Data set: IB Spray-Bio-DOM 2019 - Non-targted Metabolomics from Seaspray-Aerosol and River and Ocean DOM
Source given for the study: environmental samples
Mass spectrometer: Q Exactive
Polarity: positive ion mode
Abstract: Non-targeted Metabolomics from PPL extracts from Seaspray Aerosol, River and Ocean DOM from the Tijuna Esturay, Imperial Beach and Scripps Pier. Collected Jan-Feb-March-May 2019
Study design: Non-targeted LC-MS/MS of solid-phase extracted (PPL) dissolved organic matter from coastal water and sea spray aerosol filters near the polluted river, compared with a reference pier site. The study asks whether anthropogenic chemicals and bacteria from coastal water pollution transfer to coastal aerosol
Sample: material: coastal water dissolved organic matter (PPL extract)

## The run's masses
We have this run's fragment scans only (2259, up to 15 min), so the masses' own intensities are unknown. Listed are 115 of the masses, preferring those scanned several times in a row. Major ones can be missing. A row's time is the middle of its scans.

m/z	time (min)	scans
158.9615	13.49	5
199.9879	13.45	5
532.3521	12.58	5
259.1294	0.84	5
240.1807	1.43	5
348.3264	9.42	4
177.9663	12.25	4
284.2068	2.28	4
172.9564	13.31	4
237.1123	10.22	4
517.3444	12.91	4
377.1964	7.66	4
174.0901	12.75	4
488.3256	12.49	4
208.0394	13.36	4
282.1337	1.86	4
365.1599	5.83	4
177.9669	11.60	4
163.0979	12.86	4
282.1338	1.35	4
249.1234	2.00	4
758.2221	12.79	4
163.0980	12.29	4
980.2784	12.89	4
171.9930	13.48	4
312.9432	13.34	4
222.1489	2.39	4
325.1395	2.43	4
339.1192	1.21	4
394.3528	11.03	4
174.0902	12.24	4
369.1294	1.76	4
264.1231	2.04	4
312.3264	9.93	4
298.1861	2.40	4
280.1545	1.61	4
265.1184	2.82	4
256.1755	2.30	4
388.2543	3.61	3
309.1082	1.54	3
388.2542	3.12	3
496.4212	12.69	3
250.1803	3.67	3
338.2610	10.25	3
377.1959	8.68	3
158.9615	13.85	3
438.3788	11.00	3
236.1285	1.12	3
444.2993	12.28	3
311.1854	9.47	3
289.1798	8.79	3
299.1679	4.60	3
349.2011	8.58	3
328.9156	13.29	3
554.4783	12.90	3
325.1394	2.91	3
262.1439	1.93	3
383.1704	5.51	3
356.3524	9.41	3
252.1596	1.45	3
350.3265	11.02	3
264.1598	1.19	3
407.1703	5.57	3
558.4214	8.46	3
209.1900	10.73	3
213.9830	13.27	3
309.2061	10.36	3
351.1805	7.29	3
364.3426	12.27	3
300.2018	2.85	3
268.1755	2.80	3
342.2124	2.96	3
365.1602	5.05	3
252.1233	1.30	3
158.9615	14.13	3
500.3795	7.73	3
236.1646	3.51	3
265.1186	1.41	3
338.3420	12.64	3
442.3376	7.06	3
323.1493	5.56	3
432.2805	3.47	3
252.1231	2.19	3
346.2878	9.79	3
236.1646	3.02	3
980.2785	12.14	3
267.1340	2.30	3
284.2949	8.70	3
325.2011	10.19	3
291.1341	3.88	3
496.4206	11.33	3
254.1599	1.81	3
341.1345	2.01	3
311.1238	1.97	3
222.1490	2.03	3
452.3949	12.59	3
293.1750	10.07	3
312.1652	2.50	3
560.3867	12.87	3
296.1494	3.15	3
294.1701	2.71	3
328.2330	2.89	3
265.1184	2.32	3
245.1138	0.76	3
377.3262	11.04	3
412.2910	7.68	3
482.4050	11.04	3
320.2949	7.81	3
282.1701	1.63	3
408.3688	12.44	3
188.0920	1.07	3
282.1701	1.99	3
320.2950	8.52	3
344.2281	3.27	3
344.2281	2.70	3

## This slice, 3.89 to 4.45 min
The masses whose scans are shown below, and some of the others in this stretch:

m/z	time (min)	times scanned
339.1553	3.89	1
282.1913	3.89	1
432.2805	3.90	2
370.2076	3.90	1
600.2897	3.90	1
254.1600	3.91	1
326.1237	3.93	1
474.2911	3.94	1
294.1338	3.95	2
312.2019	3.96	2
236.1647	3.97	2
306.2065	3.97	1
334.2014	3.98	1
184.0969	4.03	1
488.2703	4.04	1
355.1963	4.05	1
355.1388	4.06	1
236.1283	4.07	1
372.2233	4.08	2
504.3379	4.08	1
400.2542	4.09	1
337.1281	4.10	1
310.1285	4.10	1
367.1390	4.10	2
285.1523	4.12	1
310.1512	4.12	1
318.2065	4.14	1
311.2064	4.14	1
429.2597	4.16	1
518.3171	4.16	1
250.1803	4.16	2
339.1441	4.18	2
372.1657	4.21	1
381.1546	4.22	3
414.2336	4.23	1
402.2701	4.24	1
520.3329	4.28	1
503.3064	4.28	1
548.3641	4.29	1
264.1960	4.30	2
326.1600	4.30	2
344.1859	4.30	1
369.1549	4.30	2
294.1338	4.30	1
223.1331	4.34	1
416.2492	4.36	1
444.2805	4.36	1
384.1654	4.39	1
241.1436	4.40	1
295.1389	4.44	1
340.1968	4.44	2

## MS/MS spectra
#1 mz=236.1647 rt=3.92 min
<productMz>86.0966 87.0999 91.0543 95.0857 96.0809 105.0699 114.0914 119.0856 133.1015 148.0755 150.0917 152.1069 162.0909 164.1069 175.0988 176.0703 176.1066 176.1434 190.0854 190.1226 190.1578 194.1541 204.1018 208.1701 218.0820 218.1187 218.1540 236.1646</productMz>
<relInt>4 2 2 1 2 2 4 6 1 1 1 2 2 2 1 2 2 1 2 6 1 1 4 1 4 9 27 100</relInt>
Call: Ion formula C14H22NO2+; adduct and structure open. Confidence 1.00.
Annotated peaks:
86.0966 C5H12N+
91.0543 C7H7+
95.0857 C7H11+
96.0809 C6H10N+
105.0699 C8H9+
114.0914 C6H12NO+
119.0856 C9H11+
133.1015 C10H13+
150.0917 C9H12NO+ (loss of C5H10O)
152.1069 C9H14NO+ (loss of C5H8O)
162.0909 C10H12NO+ (loss of C4H10O)
164.1069 C10H14NO+ (loss of C4H8O)
176.1066 C11H14NO+ (loss of C3H8O)
176.1434 C12H18N+ (loss of C2H4O2)
190.1226 C12H16NO+ (loss of C2H6O)
194.1541 C12H20NO+ (loss of C2H2O)
218.1540 C14H20NO+ (loss of H2O)
236.1646 C14H22NO2+ precursor

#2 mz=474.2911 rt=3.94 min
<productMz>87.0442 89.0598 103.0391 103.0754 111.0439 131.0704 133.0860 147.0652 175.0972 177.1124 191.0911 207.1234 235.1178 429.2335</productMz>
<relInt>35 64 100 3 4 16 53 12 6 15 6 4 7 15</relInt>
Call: C20H44NO11+; most likely C20H40O11 as [M+NH4]+. No structure assigned. Confidence 0.97.
Annotated peaks:
87.0442 C4H7O2+
89.0598 C4H9O2+
103.0391 C4H7O3+
131.0704 C6H11O3+
133.0860 C6H13O3+
147.0652 C6H11O4+
175.0972 C8H15O4+
177.1124 C8H17O4+
191.0911 C8H15O5+
207.1234 C9H19O5+
235.1178 C10H19O6+
429.2335 C18H37O11+ (loss of C2H7N)
Candidates for C20H40O11 [M+NH4]+, with the chance of each:
CCOC(=O)COCCOCCOCCOCCOCCOCCOCCOCCO (in silico) (0.19)
other (0.81)

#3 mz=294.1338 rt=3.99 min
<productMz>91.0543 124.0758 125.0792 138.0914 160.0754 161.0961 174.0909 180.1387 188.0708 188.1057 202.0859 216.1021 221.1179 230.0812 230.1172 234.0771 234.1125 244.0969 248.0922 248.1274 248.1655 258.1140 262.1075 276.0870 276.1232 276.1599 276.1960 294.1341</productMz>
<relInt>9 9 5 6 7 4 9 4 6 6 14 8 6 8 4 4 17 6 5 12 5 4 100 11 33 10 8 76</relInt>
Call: Ion formula C15H20NO5+; adduct and structure open. Confidence 1.00.
Annotated peaks:
91.0543 C7H7+
124.0758 C7H10NO+
138.0914 C8H12NO+
160.0754 C10H10NO+
161.0961 C11H13O+
174.0909 C11H12NO+
180.1387 C11H18NO+
188.0708 C11H10NO2+
202.0859 C12H12NO2+ (loss of C3H8O3)
216.1021 C13H14NO2+ (loss of C2H6O3)
221.1179 C13H17O3+ (loss of C2H3NO2)
230.0812 C13H12NO3+
230.1172 C14H16NO2+ (loss of CH2O2 + H2O)
234.0771 C12H12NO4+ (loss of C3H8O)
234.1125 C13H16NO3+ (loss of C2H4O2)
244.0969 C14H14NO3+
248.0922 C13H14NO4+ (loss of C2H6O)
248.1274 C14H18NO3+ (loss of CH2O2)
262.1075 C14H16NO4+ (loss of CH4O)
276.1232 C15H18NO4+ (loss of H2O)
294.1341 C15H20NO5+ precursor

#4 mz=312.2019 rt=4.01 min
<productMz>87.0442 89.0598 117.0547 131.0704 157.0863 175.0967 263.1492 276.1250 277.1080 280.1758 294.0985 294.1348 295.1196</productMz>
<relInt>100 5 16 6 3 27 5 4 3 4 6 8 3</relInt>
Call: C13H30NO7+; most likely C13H26O7 as [M+NH4]+. No structure assigned. Confidence 0.97.
Annotated peaks:
87.0442 C4H7O2+
89.0598 C4H9O2+
117.0547 C5H9O3+
131.0704 C6H11O3+
263.1492 C12H23O6+
280.1758 C12H26NO6+ (loss of CH4O)

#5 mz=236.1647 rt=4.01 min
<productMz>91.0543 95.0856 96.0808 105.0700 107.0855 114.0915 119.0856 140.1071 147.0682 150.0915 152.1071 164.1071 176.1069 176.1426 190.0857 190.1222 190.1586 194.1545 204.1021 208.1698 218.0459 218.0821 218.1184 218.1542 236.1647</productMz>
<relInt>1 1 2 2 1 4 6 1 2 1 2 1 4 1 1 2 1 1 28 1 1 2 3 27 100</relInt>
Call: Ion formula C14H22NO2+; adduct and structure open. Confidence 1.00.
Annotated peaks:
91.0543 C7H7+
96.0808 C6H10N+
105.0700 C8H9+
114.0915 C6H12NO+
119.0856 C9H11+
152.1071 C9H14NO+ (loss of C5H8O)
164.1071 C10H14NO+ (loss of C4H8O)
176.1069 C11H14NO+ (loss of C3H8O)
190.1222 C12H16NO+ (loss of C2H6O)
218.1542 C14H20NO+ (loss of H2O)
236.1647 C14H22NO2+ precursor

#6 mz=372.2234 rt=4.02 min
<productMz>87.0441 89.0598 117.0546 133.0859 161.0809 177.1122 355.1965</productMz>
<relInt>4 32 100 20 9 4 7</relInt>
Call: [M+NH4]+ of C15H30O9, probably COC(=O)COCCOCCOCCOCCOCCOCCO. Confidence 0.73. Likely class: Carboxylic acids and derivatives.
Annotated peaks:
87.0441 C4H7O2+
89.0598 C4H9O2+ (piece *CCOCCO)
117.0546 C5H9O3+
133.0859 C6H13O3+ (piece *CCOCCOCCO)
161.0809 C7H13O4+
177.1122 C8H17O4+ (piece *CCOCCOCCOCCO)
355.1965 C15H31O9+ (loss of NH3)
Candidates for C15H30O9 [M+NH4]+, with the chance of each:
COC(=O)COCCOCCOCCOCCOCCOCCO (0.73)
O=C(O)CCOCCOCCOCCOCCOCCOCCO (0.05)
other (0.22)

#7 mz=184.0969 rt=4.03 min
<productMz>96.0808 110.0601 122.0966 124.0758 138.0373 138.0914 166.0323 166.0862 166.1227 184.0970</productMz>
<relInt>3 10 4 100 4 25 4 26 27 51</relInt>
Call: Ion formula C9H14NO3+; adduct and structure open. Confidence 1.00.
Annotated peaks:
110.0601 C6H8NO+ (loss of C3H6O2)
124.0758 C7H10NO+ (loss of C2H4O2)
138.0914 C8H12NO+ (loss of CH2O2)
166.0862 C9H12NO2+ (loss of H2O)
184.0970 C9H14NO3+ precursor

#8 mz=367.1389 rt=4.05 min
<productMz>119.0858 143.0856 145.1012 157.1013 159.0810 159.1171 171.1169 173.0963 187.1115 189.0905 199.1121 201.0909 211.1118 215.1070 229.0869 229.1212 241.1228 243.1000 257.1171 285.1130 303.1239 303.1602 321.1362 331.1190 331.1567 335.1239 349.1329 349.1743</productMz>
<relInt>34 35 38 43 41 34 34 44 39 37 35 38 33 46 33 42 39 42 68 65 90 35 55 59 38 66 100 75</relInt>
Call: C18H23O8+; most likely C18H22O8 as [M+H]+. No structure assigned. Confidence 0.94.
Annotated peaks:
119.0858 C9H11+
143.0856 C11H11+
145.1012 C11H13+
157.1013 C12H13+
159.0810 C11H11O+
159.1171 C12H15+
171.1169 C13H15+
173.0963 C12H13O+
187.1115 C13H15O+
189.0905 C12H13O2+
199.1121 C14H15O+
201.0909 C13H13O2+
211.1118 C15H15O+
215.1070 C14H15O2+
229.0869 C14H13O3+
241.1228 C16H17O2+
257.1171 C16H17O3+
285.1130 C17H17O4+
303.1239 C17H19O5+ (loss of CH2O2 + H2O)

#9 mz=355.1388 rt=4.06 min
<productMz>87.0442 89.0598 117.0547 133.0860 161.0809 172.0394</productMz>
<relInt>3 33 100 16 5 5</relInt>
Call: Ion formula C17H23O8+; adduct and structure open. Confidence 0.96.
Annotated peaks:
89.0598 C4H9O2+
117.0547 C5H9O3+
133.0860 C6H13O3+
161.0809 C7H13O4+

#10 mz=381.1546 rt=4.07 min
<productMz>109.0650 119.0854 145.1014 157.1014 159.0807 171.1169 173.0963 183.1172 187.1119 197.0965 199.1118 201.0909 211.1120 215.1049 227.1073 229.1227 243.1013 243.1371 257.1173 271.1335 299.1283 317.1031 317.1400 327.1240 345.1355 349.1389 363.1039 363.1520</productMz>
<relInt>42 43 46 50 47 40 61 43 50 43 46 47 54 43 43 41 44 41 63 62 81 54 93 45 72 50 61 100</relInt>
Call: C19H25O8+; most likely C19H24O8 as [M+H]+. No structure assigned. Confidence 0.95.
Annotated peaks:
109.0650 C7H9O+
119.0854 C9H11+
145.1014 C11H13+
157.1014 C12H13+
159.0807 C11H11O+
171.1169 C13H15+
173.0963 C12H13O+
183.1172 C14H15+
187.1119 C13H15O+
197.0965 C14H13O+
199.1118 C14H15O+
201.0909 C13H13O2+
211.1120 C15H15O+
227.1073 C15H15O2+
229.1227 C15H17O2+
243.1013 C15H15O3+
257.1173 C16H17O3+
271.1335 C17H19O3+
299.1283 C18H19O4+
317.1031 C17H17O6+

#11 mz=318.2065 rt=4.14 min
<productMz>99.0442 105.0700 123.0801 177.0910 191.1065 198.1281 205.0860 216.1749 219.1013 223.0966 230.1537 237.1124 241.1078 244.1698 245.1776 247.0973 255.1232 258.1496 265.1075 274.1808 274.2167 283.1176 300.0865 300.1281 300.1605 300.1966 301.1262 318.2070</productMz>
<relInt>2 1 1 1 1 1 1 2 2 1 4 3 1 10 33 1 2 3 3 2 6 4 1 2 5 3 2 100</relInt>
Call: Ion formula C19H28NO3+; adduct and structure open. Confidence 1.00.
Annotated peaks:
99.0442 C5H7O2+
123.0801 C8H11O+
177.0910 C11H13O2+
205.0860 C12H13O3+
216.1749 C15H22N+
219.1013 C13H15O3+ (loss of C6H13N)
230.1537 C15H20NO+ (loss of C4H8O2)
244.1698 C16H22NO+ (loss of C3H6O2)
245.1776 C16H23NO+•
258.1496 C16H20NO2+ (loss of C3H8O)
274.1808 C17H24NO2+ (loss of C2H4O)
274.2167 C18H28NO+ (loss of CO2)
300.1966 C19H26NO2+ (loss of H2O)
318.2070 C19H28NO3+ precursor

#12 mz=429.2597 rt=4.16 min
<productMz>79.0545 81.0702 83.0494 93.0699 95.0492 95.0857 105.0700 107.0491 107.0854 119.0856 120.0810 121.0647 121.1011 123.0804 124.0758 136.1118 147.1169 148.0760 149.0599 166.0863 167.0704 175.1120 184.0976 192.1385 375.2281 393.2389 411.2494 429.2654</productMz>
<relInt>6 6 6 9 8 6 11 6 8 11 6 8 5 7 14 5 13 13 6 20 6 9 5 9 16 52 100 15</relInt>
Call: C21H37N2O7+; most likely C21H36N2O7 as [M+H]+. No structure assigned. Confidence 0.96.
Annotated peaks:
79.0545 C6H7+
81.0702 C6H9+
83.0494 C5H7O+
93.0699 C7H9+
95.0492 C6H7O+
95.0857 C7H11+
105.0700 C8H9+
107.0491 C7H7O+
107.0854 C8H11+
119.0856 C9H11+
120.0810 C8H10N+
121.0647 C8H9O+
121.1011 C9H13+
123.0804 C8H11O+
124.0758 C7H10NO+
136.1118 C9H14N+
147.1169 C11H15+
148.0760 C9H10NO+
149.0599 C9H9O2+
166.0863 C9H12NO2+
167.0704 C9H11O3+
175.1120 C12H15O+
184.0976 C9H14NO3+
192.1385 C12H18NO+
375.2281 C21H31N2O4+ (loss of 3 H2O)
393.2389 C21H33N2O5+ (loss of 2 H2O)
411.2494 C21H35N2O6+ (loss of H2O)

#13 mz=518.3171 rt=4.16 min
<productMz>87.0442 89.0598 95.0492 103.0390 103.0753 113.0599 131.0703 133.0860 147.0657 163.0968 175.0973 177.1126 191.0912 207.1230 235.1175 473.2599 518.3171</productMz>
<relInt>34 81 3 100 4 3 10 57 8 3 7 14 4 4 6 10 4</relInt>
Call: C22H48NO12+; most likely C22H44O12 as [M+NH4]+. No structure assigned. Confidence 0.93. Likely class: Carboxylic acids and derivatives.
Annotated peaks:
87.0442 C4H7O2+
89.0598 C4H9O2+
103.0390 C4H7O3+
131.0703 C6H11O3+
133.0860 C6H13O3+
147.0657 C6H11O4+
175.0973 C8H15O4+
177.1126 C8H17O4+
191.0912 C8H15O5+
235.1175 C10H19O6+
473.2599 C20H41O12+ (loss of C2H7N)
518.3171 C22H48NO12+ precursor
Candidates for C22H44O12 [M+NH4]+, with the chance of each:
CCOC(=O)COCCOCCOCCOCCOCCOCCOCCOCCOCCO (in silico) (0.20)
COC(=O)CCOCCOCCOCCOCCOCCOCCOCCOCCOCCO (0.03)
other (0.77)

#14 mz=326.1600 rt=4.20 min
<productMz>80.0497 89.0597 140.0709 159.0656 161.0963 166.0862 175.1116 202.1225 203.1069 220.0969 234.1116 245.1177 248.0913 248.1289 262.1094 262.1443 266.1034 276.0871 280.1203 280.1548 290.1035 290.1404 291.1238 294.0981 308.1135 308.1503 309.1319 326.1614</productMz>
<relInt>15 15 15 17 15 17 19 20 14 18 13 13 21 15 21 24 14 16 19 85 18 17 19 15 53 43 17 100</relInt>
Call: Ion formula C16H24NO6+; adduct and structure open. Confidence 1.00. Likely class: Carboxylic acids and derivatives.
Annotated peaks:
80.0497 C5H6N+
89.0597 C4H9O2+
140.0709 C7H10NO2+
159.0656 C7H11O4+
161.0963 C11H13O+
166.0862 C9H12NO2+
175.1116 C12H15O+
202.1225 C13H16NO+
203.1069 C13H15O2+
220.0969 C12H14NO3+
245.1177 C15H17O3+
248.0913 C13H14NO4+
248.1289 C14H18NO3+ (loss of C2H6O3)
262.1443 C15H20NO3+ (loss of CH2O2 + H2O)
266.1034 C13H16NO5+ (loss of C3H8O)
280.1548 C15H22NO4+ (loss of CH2O2)
291.1238 C16H19O5+ (loss of H2O + NH3)
308.1503 C16H22NO5+ (loss of H2O)
326.1614 C16H24NO6+ precursor

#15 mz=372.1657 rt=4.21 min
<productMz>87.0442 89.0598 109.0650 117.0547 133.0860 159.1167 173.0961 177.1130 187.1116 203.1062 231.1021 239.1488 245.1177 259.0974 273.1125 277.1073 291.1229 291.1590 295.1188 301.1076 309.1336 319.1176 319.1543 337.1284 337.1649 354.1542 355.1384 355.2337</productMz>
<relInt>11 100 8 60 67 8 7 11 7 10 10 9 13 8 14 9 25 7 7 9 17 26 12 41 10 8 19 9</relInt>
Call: Ion formula C17H26NO8+; adduct and structure open. Confidence 0.95.
Annotated peaks:
87.0442 C4H7O2+
89.0598 C4H9O2+
109.0650 C7H9O+
117.0547 C5H9O3+
133.0860 C6H13O3+
159.1167 C12H15+
173.0961 C12H13O+
177.1130 C8H17O4+
187.1116 C13H15O+
203.1062 C13H15O2+
231.1021 C14H15O3+
245.1177 C15H17O3+
259.0974 C15H15O4+
273.1125 C16H17O4+
277.1073 C15H17O5+
291.1229 C16H19O5+
295.1188 C15H19O6+ (loss of C2H7NO2)
301.1076 C17H17O5+
309.1336 C16H21O6+ (loss of CH5NO2)
319.1176 C17H19O6+ (loss of 2 H2O + NH3)
337.1284 C17H21O7+ (loss of H2O + NH3)
354.1542 C17H24NO7+ (loss of H2O)
355.1384 C17H23O8+ (loss of NH3)

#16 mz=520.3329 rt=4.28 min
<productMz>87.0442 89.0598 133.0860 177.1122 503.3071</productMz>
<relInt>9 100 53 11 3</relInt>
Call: [M+NH4]+ of undecaethylene glycol (C22H46O12); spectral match. C(CO)OCCOCCOCCOCCOCCOCCOCCOCCOCCOCCO. (Organooxygen compounds).
Annotated peaks:
87.0442 C4H7O2+
89.0598 C4H9O2+ (piece *CCOCCO)
133.0860 C6H13O3+ (piece *CCOCCOCCO)
177.1122 C8H17O4+ (piece *CCOCCOCCOCCO)
503.3071 C22H47O12+ (loss of NH3)

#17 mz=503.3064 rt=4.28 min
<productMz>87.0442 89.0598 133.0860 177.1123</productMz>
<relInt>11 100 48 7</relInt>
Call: Appears at about the same time as scan 16, and the two masses fit one molecule, C22H46O12, as [M+NH4]+ there and [M+H]+ here. [M+H]+ of undecaethylene glycol (C22H46O12); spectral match. OCCOCCOCCOCCOCCOCCOCCOCCOCCOCCOCCO. (Organic oxygen compounds / Organooxygen compounds).
Annotated peaks:
87.0442 C4H7O2+
89.0598 C4H9O2+ (piece *CCOCCO)
133.0860 C6H13O3+ (piece *CCOCCOCCO)
177.1123 C8H17O4+ (piece *CCOCCOCCOCCO)

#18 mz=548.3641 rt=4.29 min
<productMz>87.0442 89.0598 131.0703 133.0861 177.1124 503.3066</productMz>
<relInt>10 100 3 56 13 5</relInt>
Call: C24H54NO12+; most likely C24H50O12 as [M+NH4]+. No structure assigned. Confidence 0.95. Likely class: Organooxygen compounds.
Annotated peaks:
87.0442 C4H7O2+
89.0598 C4H9O2+
133.0861 C6H13O3+
177.1124 C8H17O4+
503.3066 C22H47O12+ (loss of C2H7N)
Candidates for C24H50O12 [M+NH4]+, with the chance of each:
CCOCCOCCOCCOCCOCCOCCOCCOCCOCCOCCOCCO (in silico) (0.13)
other (0.87)

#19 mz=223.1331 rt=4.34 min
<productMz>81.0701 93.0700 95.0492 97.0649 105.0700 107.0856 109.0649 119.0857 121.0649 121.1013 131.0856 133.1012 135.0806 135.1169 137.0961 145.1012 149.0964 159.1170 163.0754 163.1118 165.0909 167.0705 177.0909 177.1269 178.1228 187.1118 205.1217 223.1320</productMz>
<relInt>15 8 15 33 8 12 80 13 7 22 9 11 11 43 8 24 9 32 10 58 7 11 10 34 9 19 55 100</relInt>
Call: Ion formula C13H19O3+; adduct and structure open. Confidence 1.00.
Annotated peaks:
81.0701 C6H9+
93.0700 C7H9+
95.0492 C6H7O+
97.0649 C6H9O+
105.0700 C8H9+
107.0856 C8H11+
109.0649 C7H9O+
119.0857 C9H11+
121.0649 C8H9O+
121.1013 C9H13+
131.0856 C10H11+ (loss of C3H8O3)
133.1012 C10H13+ (loss of C3H6O3)
135.0806 C9H11O+ (loss of C4H8O2)
135.1169 C10H15+ (loss of C3H4O3)
137.0961 C9H13O+ (loss of C4H6O2)
145.1012 C11H13+ (loss of C2H6O3)
149.0964 C10H13O+ (loss of C3H6O2)
159.1170 C12H15+ (loss of CH2O2 + H2O)
163.0754 C10H11O2+ (loss of C3H8O)
163.1118 C11H15O+ (loss of C2H4O2)
165.0909 C10H13O2+ (loss of C3H6O)
167.0705 C9H11O3+ (loss of C4H8)
177.0909 C11H13O2+ (loss of C2H6O)
177.1269 C12H17O+ (loss of CH2O2)
187.1118 C13H15O+ (loss of 2 H2O)
205.1217 C13H17O2+ (loss of H2O)
223.1320 C13H19O3+ precursor

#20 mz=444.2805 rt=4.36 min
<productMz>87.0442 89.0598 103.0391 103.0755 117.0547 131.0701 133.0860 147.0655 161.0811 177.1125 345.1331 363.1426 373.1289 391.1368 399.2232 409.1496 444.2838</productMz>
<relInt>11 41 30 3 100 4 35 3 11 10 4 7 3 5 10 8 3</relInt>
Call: C19H42NO10+; most likely C19H38O10 as [M+NH4]+. No structure assigned. Confidence 0.91.
Annotated peaks:
87.0442 C4H7O2+
89.0598 C4H9O2+
103.0391 C4H7O3+
117.0547 C5H9O3+
131.0701 C6H11O3+
133.0860 C6H13O3+
161.0811 C7H13O4+
177.1125 C8H17O4+
399.2232 C17H35O10+ (loss of C2H7N)
444.2838 C19H42NO10+ precursor

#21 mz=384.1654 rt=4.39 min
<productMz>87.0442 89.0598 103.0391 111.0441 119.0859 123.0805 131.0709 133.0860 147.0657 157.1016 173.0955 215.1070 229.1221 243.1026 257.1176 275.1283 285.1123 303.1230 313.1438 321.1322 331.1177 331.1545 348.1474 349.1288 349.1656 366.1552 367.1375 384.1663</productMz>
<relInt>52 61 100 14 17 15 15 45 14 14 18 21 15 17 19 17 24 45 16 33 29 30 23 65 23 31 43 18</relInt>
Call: Ion formula C18H26NO8+; adduct and structure open. Confidence 1.00.
Annotated peaks:
87.0442 C4H7O2+
89.0598 C4H9O2+
103.0391 C4H7O3+
111.0441 C6H7O2+
119.0859 C9H11+
123.0805 C8H11O+
131.0709 C6H11O3+
133.0860 C6H13O3+
147.0657 C6H11O4+
157.1016 C12H13+
173.0955 C12H13O+
215.1070 C14H15O2+
229.1221 C15H17O2+
243.1026 C15H15O3+
257.1176 C16H17O3+
275.1283 C16H19O4+
285.1123 C17H17O4+
303.1230 C17H19O5+
331.1177 C18H19O6+ (loss of 2 H2O + NH3)
349.1288 C18H21O7+ (loss of H2O + NH3)
366.1552 C18H24NO7+ (loss of H2O)
384.1663 C18H26NO8+ precursor

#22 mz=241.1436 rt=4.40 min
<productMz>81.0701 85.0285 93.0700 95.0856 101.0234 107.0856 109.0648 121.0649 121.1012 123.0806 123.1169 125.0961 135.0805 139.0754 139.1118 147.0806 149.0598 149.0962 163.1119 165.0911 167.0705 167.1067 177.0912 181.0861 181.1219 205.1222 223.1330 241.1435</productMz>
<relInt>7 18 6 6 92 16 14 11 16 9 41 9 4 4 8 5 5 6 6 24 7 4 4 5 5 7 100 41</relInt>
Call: C13H21O4+; most likely C13H20O4 as [M+H]+. No structure assigned. Confidence 0.95.
Annotated peaks:
81.0701 C6H9+
85.0285 C4H5O2+
93.0700 C7H9+
95.0856 C7H11+
101.0234 C4H5O3+
107.0856 C8H11+
109.0648 C7H9O+
121.0649 C8H9O+
121.1012 C9H13+
123.0806 C8H11O+
123.1169 C9H15+
125.0961 C8H13O+
135.0805 C9H11O+
139.0754 C8H11O2+
139.1118 C9H15O+
147.0806 C10H11O+
149.0962 C10H13O+ (loss of C3H8O3)
163.1119 C11H15O+ (loss of C2H6O3)
165.0911 C10H13O2+ (loss of C3H8O2)
167.0705 C9H11O3+ (loss of C4H10O)
167.1067 C10H15O2+ (loss of C3H6O2)
177.0912 C11H13O2+
181.0861 C10H13O3+ (loss of C3H8O)
181.1219 C11H17O2+ (loss of C2H4O2)
205.1222 C13H17O2+ (loss of 2 H2O)
223.1330 C13H19O3+ (loss of H2O)
241.1435 C13H21O4+ precursor

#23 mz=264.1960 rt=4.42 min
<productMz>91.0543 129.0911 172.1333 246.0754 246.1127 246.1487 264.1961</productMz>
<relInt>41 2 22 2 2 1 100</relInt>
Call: C16H26NO2+; most likely C16H26NO2 as [M]+. No structure assigned. Confidence 0.92.
Annotated peaks:
91.0543 C7H7+
129.0911 C7H13O2+
172.1333 C9H18NO2+ (loss of C7H8)
264.1961 C16H26NO2+ precursor
Candidates, with the chance of each:
COC(=O)CCCCC[N+](C)(C)Cc1ccccc1 as [M]+ (in silico) (0.21)
methyl 6-[benzyl(ethyl)amino]hexanoate, CCN(CCCCCC(=O)OC)Cc1ccccc1 as [M+H]+ (0.09)
other (0.70)

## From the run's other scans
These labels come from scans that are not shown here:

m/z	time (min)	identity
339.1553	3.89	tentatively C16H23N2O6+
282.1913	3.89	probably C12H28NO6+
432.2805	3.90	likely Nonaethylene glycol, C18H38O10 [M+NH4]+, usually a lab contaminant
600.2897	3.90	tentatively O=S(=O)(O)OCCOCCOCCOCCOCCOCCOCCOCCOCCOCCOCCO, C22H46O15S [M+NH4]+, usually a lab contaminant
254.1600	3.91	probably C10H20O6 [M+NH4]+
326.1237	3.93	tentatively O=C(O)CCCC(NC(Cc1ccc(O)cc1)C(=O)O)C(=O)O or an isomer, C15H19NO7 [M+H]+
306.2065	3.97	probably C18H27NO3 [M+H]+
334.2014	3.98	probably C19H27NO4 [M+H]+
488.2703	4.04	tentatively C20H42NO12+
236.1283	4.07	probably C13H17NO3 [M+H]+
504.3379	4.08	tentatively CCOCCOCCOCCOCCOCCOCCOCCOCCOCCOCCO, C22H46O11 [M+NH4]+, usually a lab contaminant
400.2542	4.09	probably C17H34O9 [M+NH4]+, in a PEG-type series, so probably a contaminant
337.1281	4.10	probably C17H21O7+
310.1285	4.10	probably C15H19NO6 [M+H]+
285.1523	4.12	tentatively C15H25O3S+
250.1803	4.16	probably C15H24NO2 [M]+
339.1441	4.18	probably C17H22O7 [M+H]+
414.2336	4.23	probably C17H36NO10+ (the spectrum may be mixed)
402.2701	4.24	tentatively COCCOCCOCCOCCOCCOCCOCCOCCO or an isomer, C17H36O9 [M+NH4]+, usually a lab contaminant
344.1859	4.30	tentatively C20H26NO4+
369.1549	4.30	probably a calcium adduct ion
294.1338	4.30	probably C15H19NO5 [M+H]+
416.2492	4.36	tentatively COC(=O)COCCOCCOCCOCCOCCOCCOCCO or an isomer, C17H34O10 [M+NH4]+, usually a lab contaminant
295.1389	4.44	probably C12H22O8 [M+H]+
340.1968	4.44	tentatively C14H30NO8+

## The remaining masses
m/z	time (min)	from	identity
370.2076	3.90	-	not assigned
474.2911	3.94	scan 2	probably C20H40O11 [M+NH4]+, in a PEG-type series, so probably a contaminant
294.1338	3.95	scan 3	C15H20NO5+
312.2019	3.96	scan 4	probably C13H26O7 [M+NH4]+, in a PEG-type series, so probably a contaminant
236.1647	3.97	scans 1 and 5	C14H22NO2+
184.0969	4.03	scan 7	C9H14NO3+
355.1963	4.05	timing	probably [M+H]+ of the molecule that gives 372.2233 (likely COC(=O)COCCOCCOCCOCCOCCOCCO), usually a lab contaminant
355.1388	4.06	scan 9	C17H23O8+
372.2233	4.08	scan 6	likely COC(=O)COCCOCCOCCOCCOCCOCCO, C15H30O9 [M+NH4]+, usually a lab contaminant
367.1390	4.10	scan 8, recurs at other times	probably C18H22O8 [M+H]+ (perhaps background, or a peak's tail)
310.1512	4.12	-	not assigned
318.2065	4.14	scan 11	C19H28NO3+
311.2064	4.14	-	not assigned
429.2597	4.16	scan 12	probably C21H36N2O7 [M+H]+
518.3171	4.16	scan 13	probably C22H44O12 [M+NH4]+, in a PEG-type series, so probably a contaminant
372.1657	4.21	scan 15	C17H26NO8+
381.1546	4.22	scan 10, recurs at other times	probably C19H24O8 [M+H]+ (perhaps background, or a peak's tail)
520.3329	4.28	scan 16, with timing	probably [M+NH4]+ of the molecule that gives 503.3064 (putatively undecaethylene glycol), usually a lab contaminant
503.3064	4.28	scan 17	putatively undecaethylene glycol, C22H46O12 [M+H]+, usually a lab contaminant
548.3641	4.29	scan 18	probably C24H50O12 [M+NH4]+, in a PEG-type series, so probably a contaminant
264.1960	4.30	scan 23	probably C16H26NO2 [M]+
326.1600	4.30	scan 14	C16H24NO6+
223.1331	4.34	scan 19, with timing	probably [M+H-H2O]+ of the molecule that gives 241.1436 (C13H20O4)
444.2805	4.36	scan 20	probably C19H38O10 [M+NH4]+, in a PEG-type series, so probably a contaminant
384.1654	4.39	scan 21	C18H26NO8+
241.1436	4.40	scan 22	probably C13H20O4 [M+H]+

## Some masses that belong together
- At 4.08 min, 2 masses probably come from one molecule, likely COC(=O)COCCOCCOCCOCCOCCOCCO (C15H30O9), usually a lab contaminant: 372.2233 [M+NH4]+ and 355.1963 [M+H]+.
- At 4.28 min, 2 masses probably come from one molecule, putatively undecaethylene glycol (C22H46O12), usually a lab contaminant: 503.3064 [M+H]+ and 520.3329 [M+NH4]+.
- At 4.40 min, 2 masses probably come from one molecule, C13H20O4: 241.1436 [M+H]+ and 223.1331 [M+H-H2O]+.